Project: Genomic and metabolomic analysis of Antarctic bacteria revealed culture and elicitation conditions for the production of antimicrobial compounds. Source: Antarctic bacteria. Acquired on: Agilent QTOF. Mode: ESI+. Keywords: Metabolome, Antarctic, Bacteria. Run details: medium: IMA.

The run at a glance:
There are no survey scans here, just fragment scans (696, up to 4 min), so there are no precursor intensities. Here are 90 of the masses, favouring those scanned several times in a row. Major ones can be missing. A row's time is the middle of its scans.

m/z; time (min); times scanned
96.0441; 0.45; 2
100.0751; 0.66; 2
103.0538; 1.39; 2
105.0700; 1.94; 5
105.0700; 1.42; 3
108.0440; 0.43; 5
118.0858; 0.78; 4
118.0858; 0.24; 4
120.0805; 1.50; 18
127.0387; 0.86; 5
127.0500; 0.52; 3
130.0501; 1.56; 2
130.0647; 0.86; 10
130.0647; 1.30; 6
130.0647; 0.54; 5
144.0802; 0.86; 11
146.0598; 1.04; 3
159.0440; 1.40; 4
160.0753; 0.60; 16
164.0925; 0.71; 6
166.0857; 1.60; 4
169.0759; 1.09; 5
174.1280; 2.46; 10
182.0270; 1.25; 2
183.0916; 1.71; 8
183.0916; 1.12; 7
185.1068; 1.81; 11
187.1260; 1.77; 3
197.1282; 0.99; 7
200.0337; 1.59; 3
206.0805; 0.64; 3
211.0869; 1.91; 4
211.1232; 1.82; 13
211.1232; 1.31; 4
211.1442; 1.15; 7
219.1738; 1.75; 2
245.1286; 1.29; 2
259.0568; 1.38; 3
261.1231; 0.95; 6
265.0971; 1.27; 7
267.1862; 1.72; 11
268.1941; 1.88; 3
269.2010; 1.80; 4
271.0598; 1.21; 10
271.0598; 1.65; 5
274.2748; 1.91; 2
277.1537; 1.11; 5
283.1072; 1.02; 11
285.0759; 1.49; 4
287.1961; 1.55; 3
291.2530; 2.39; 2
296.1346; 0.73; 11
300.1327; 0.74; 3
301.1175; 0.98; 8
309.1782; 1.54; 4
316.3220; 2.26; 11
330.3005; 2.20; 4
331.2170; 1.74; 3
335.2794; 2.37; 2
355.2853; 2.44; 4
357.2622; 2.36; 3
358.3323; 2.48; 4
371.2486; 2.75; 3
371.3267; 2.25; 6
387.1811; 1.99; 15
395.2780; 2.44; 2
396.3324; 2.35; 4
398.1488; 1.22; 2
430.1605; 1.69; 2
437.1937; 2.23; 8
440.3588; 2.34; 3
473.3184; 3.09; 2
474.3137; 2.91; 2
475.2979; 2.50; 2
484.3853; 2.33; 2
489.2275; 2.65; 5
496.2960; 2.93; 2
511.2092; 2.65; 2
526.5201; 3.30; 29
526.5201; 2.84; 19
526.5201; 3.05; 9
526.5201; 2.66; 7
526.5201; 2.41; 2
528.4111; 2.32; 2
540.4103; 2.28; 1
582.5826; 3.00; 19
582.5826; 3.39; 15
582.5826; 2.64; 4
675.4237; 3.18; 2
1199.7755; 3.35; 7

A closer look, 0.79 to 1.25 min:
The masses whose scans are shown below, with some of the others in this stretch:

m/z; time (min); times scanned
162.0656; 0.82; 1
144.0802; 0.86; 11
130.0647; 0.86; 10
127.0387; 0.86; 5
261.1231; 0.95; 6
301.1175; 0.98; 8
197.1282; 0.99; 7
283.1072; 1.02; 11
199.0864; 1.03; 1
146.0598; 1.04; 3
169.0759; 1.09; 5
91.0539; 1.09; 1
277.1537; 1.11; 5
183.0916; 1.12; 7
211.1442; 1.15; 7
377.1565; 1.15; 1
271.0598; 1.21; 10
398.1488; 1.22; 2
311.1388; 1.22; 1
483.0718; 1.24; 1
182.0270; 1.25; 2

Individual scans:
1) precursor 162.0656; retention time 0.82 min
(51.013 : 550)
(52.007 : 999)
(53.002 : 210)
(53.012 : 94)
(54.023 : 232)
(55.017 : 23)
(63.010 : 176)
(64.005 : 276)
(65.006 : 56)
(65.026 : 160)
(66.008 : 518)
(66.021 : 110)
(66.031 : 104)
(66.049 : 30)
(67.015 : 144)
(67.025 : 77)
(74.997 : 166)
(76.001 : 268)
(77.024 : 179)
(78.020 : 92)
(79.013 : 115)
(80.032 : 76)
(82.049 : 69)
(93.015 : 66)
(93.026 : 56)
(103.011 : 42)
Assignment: The ion is C8H8N3O+. A better scan would help confirm this. Some main peaks are unassigned, so the spectrum may be mixed.

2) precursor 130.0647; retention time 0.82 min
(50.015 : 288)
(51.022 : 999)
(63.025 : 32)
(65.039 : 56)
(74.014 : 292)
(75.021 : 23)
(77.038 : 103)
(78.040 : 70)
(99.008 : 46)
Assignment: [M+H]+, C9H7N, c1ccc2cccnc2c1, Quinoline [level 2] Regioisomers cannot be ruled out by MS2. (Quinolines and derivatives).
Peak formulas, by exact mass:
- m/z 51.022 C4H3+ loss of C5H5N
- m/z 77.038 C6H5+ phenyl

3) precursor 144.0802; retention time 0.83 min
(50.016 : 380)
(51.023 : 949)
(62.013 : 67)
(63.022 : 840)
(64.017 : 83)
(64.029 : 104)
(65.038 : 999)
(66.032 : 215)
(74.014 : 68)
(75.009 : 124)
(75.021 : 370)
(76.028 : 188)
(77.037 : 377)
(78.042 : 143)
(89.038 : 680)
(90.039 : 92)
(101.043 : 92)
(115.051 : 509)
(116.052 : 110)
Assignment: The ion is C10H10N+. Estimated probability 1.00. Class: Quinolines and derivatives.
Peak formulas, by exact mass:
- m/z 51.023 C4H3+ loss of C6H7N
- m/z 63.022 C5H3+ loss of C5H7N
- m/z 64.017 C4H2N+ loss of C6H8
- m/z 65.038 C5H5+ loss of C5H5N
- m/z 66.032 C4H4N+ loss of C6H6
- m/z 77.037 C6H5+ loss of C4H5N
- m/z 89.038 C7H5+ loss of C3H5N

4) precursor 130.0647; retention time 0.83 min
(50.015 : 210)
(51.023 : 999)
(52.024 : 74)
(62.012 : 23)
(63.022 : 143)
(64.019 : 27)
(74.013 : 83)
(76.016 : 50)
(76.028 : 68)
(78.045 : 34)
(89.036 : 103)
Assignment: The ion is C9H8N+. Estimated probability 0.99.
Peak formulas, by exact mass:
- m/z 51.023 C4H3+ loss of C5H5N
- m/z 63.022 C5H3+ loss of C4H5N

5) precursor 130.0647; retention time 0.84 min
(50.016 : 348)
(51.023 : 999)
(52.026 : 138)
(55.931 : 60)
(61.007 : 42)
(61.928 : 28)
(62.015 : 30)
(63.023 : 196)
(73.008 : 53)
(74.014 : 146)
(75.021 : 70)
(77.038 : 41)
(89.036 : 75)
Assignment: Putatively Quinoline (C9H7N, [M+H]+): c1cccc2ncccc12.
Peak formulas, by exact mass:
- m/z 51.023 C4H3+ loss of C5H5N
- m/z 63.023 C5H3+ loss of C4H5N
- m/z 77.038 C6H5+ phenyl

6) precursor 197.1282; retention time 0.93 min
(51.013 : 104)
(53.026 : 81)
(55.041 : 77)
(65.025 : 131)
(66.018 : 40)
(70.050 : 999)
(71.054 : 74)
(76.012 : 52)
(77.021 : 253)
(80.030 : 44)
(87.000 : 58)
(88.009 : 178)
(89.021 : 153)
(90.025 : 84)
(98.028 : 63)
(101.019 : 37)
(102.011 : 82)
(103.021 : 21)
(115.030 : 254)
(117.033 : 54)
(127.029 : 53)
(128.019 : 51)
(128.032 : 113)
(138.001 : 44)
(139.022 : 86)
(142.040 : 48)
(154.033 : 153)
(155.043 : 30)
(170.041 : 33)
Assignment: Tentative composition C10H17N2O2+. A better scan would help confirm this. Some main peaks are unassigned, so the spectrum may be mixed.

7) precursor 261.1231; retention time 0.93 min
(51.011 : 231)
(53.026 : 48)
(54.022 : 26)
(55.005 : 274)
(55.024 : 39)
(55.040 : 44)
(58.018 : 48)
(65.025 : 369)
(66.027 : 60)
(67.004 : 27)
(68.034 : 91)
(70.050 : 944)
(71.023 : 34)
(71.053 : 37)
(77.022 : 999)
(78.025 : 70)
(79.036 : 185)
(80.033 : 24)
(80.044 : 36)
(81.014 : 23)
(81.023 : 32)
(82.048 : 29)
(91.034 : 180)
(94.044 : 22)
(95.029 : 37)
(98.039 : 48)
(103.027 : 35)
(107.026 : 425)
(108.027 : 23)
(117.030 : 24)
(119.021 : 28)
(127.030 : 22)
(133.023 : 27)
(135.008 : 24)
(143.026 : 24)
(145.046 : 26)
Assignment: [M+H]+ of C14H16N2O3; probably cyclo(tyrosyl-prolyl), O=C1NC(Cc2ccc(O)cc2)C(=O)N2CCCC12 or a near isomer. Estimated probability 0.86. Class: Carboxylic acids and derivatives. A better scan would help confirm this.
Peak formulas, by exact mass:
- m/z 77.022 C2H5O3+

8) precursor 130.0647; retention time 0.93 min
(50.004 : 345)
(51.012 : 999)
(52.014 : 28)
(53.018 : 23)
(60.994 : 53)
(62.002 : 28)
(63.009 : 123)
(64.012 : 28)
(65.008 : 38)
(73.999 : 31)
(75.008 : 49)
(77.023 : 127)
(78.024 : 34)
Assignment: Tentative composition C9H8N+. Some main peaks are unassigned, so the spectrum may be mixed.

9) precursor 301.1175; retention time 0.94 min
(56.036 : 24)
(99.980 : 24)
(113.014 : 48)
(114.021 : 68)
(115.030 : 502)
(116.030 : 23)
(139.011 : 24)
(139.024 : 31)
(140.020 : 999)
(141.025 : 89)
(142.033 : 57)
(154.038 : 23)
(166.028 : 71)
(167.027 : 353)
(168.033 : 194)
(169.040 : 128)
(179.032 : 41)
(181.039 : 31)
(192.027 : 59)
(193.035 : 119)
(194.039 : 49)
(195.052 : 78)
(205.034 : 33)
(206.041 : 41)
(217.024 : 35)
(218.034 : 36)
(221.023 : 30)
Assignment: Ion C16H17N2O4+, likely [M+H]+ of C16H16N2O4; structure open. A better scan would help confirm this. Estimated probability 0.92.
Peak formulas, by exact mass:
- m/z 179.032 C9H7O4+
- m/z 192.027 C9H6NO4+
Chance of each structure for C16H16N2O4 [M+H]+:
- 0.42 3,4,5-trihydroxy-1-(9H-pyrido[3,4-b]indol-1-yl)pentan-1-one, O=C(CC(O)C(O)CO)c1nccc2c1[nH]c1ccccc12
- 0.58 not listed

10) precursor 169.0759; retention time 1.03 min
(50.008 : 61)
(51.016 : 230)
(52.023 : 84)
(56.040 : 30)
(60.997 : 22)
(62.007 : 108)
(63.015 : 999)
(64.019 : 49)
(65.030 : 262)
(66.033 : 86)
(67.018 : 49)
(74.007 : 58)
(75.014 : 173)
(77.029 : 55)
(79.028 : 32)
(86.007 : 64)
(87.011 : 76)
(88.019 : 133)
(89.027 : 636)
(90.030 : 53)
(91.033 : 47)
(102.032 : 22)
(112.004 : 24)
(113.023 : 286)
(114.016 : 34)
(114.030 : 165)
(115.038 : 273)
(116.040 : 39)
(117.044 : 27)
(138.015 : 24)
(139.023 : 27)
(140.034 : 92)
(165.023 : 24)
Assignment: The ion is C11H9N2+. A better scan would help confirm this. Some main peaks are unassigned, so the spectrum may be mixed.

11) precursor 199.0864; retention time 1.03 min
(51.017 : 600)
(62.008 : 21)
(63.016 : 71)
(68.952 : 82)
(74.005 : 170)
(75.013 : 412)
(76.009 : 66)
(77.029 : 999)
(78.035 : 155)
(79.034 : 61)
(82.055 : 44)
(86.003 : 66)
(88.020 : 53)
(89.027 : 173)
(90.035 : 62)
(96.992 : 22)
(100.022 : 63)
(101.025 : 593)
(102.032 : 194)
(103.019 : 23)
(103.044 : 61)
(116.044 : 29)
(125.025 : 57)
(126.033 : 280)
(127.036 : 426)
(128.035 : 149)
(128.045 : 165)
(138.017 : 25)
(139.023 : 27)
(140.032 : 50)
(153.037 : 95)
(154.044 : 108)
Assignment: The ion is C12H11N2O+. A better scan would help confirm this. Some main peaks are unassigned, so the spectrum may be mixed.

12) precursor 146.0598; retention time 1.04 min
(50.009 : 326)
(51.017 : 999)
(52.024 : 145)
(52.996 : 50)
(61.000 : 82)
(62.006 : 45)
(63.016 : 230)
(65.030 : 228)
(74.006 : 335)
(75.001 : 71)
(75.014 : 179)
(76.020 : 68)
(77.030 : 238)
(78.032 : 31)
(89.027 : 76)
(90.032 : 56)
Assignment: The ion is C9H8NO+. Some main peaks are unassigned, so the spectrum may be mixed.

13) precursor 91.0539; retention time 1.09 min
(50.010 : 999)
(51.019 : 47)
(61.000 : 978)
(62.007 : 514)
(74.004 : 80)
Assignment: Tentative composition C7H7+. A better scan would help confirm this. Some main peaks are unassigned, so the spectrum may be mixed.

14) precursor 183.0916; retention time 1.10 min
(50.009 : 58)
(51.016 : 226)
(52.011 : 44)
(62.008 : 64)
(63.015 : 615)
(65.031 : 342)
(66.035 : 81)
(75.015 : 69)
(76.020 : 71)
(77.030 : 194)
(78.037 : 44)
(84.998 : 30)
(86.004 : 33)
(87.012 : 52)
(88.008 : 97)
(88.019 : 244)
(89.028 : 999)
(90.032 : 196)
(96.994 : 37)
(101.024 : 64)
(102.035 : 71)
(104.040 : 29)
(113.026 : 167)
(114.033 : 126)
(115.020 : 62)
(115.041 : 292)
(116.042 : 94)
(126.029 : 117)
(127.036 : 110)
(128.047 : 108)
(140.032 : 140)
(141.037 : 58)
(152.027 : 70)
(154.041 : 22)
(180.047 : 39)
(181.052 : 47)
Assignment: Tentative composition C12H11N2+. A better scan would help confirm this. Some main peaks are unassigned, so the spectrum may be mixed.

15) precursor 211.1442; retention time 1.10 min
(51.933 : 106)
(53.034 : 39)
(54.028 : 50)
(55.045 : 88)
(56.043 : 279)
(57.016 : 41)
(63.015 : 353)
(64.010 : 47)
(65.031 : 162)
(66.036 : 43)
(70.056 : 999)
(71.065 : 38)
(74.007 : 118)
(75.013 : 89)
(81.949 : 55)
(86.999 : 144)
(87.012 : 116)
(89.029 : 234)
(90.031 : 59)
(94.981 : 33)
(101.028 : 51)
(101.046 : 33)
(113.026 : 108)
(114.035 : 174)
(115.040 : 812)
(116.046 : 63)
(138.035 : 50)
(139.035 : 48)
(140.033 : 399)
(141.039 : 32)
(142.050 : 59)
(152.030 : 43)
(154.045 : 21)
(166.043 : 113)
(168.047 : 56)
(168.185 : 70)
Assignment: Tentative composition C11H19N2O2+. A better scan would help confirm this. Some main peaks are unassigned, so the spectrum may be mixed.

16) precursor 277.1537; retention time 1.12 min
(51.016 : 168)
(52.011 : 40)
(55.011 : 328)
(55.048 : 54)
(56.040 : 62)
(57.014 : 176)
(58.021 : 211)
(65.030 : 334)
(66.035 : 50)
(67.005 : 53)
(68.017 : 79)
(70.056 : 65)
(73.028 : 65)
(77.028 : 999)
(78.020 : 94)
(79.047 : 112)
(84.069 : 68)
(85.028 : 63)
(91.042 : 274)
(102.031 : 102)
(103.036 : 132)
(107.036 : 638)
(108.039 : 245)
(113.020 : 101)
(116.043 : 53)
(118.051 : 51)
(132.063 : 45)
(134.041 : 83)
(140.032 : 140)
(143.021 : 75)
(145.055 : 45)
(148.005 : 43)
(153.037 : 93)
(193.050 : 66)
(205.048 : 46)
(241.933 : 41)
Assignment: The ion is C15H21N2O3+. A better scan would help confirm this. Some main peaks are unassigned, so the spectrum may be mixed.

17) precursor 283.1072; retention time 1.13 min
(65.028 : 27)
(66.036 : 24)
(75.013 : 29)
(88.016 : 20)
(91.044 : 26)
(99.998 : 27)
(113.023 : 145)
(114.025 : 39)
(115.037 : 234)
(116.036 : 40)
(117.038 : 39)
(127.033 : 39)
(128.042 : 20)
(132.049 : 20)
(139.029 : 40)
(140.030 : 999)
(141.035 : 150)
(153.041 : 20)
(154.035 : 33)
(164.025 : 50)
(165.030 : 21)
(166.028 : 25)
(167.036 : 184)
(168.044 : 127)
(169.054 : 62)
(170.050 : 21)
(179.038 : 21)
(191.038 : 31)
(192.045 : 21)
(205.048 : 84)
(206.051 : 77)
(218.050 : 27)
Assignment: This mass peaks at the same time as that of scan 7, and the two masses fit one molecule, C14H16N2O3, as [M+H]+ there and [M+Na]+ here. Going by this scan only: The ion is C16H15N2O3+. A better scan would help confirm this. Some main peaks are unassigned, so the spectrum may be mixed.

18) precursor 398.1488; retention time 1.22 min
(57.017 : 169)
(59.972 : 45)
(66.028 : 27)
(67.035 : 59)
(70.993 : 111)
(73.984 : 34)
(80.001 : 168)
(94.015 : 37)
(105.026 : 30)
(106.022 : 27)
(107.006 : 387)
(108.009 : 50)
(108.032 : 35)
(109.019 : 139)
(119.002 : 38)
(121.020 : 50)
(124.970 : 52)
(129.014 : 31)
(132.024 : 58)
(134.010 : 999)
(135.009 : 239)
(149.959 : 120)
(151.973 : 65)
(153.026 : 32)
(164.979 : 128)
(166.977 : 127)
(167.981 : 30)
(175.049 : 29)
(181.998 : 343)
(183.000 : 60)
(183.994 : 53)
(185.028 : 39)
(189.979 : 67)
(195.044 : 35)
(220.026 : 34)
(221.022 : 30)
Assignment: Ion C16H24N5O5S+, likely [M+H]+ of C16H23N5O5S; structure open. Estimated probability 0.77. Class: Purine nucleosides. A better scan would help confirm this.
Peak formulas, by exact mass:
- m/z 189.979 C5H4NO5S+
Chance of each structure for C16H23N5O5S [M+H]+:
- 0.10 2-Methylthioribosyl-trans-zeatin, CSc1nc(NCC=C(C)CO)c2ncn(C3OC(CO)C(O)C3O)c2n1
- 0.03 C=C(C)CC(O)Nc1nc(SC)nc2c1ncn2C1OC(CO)C(O)C1O
- 0.87 not listed

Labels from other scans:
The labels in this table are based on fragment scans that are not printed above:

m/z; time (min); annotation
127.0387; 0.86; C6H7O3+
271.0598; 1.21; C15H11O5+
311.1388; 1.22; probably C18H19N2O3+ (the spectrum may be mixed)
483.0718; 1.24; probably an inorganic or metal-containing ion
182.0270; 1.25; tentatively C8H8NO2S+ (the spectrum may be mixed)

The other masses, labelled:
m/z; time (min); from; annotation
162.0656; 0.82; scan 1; probably C8H8N3O+ (the spectrum may be mixed)
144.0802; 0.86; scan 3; C10H10N+
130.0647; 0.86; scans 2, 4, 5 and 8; putatively Quinoline, C9H7N [M+H]+
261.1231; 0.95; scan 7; likely cyclo(tyrosyl-prolyl) or an isomer, C14H16N2O3 [M+H]+
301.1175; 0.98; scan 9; probably C16H16N2O4 [M+H]+
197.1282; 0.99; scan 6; tentatively C10H17N2O2+ (the spectrum may be mixed)
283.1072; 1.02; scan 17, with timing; probably C16H15N2O3+ (the spectrum may be mixed), though it may just be [M+Na]+ of the molecule that gives 261.1231 (likely cyclo(tyrosyl-prolyl) or an isomer)
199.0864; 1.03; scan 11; probably C12H11N2O+ (the spectrum may be mixed)
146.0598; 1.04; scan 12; probably C9H8NO+ (the spectrum may be mixed)
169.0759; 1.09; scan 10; probably C11H9N2+ (the spectrum may be mixed)
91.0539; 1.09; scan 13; tentatively C7H7+ (the spectrum may be mixed)
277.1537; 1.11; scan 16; probably C15H21N2O3+ (the spectrum may be mixed)
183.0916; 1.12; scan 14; tentatively C12H11N2+ (the spectrum may be mixed)
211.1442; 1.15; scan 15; tentatively C11H19N2O2+ (the spectrum may be mixed)
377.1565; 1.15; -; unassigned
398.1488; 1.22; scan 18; probably C16H23N5O5S [M+H]+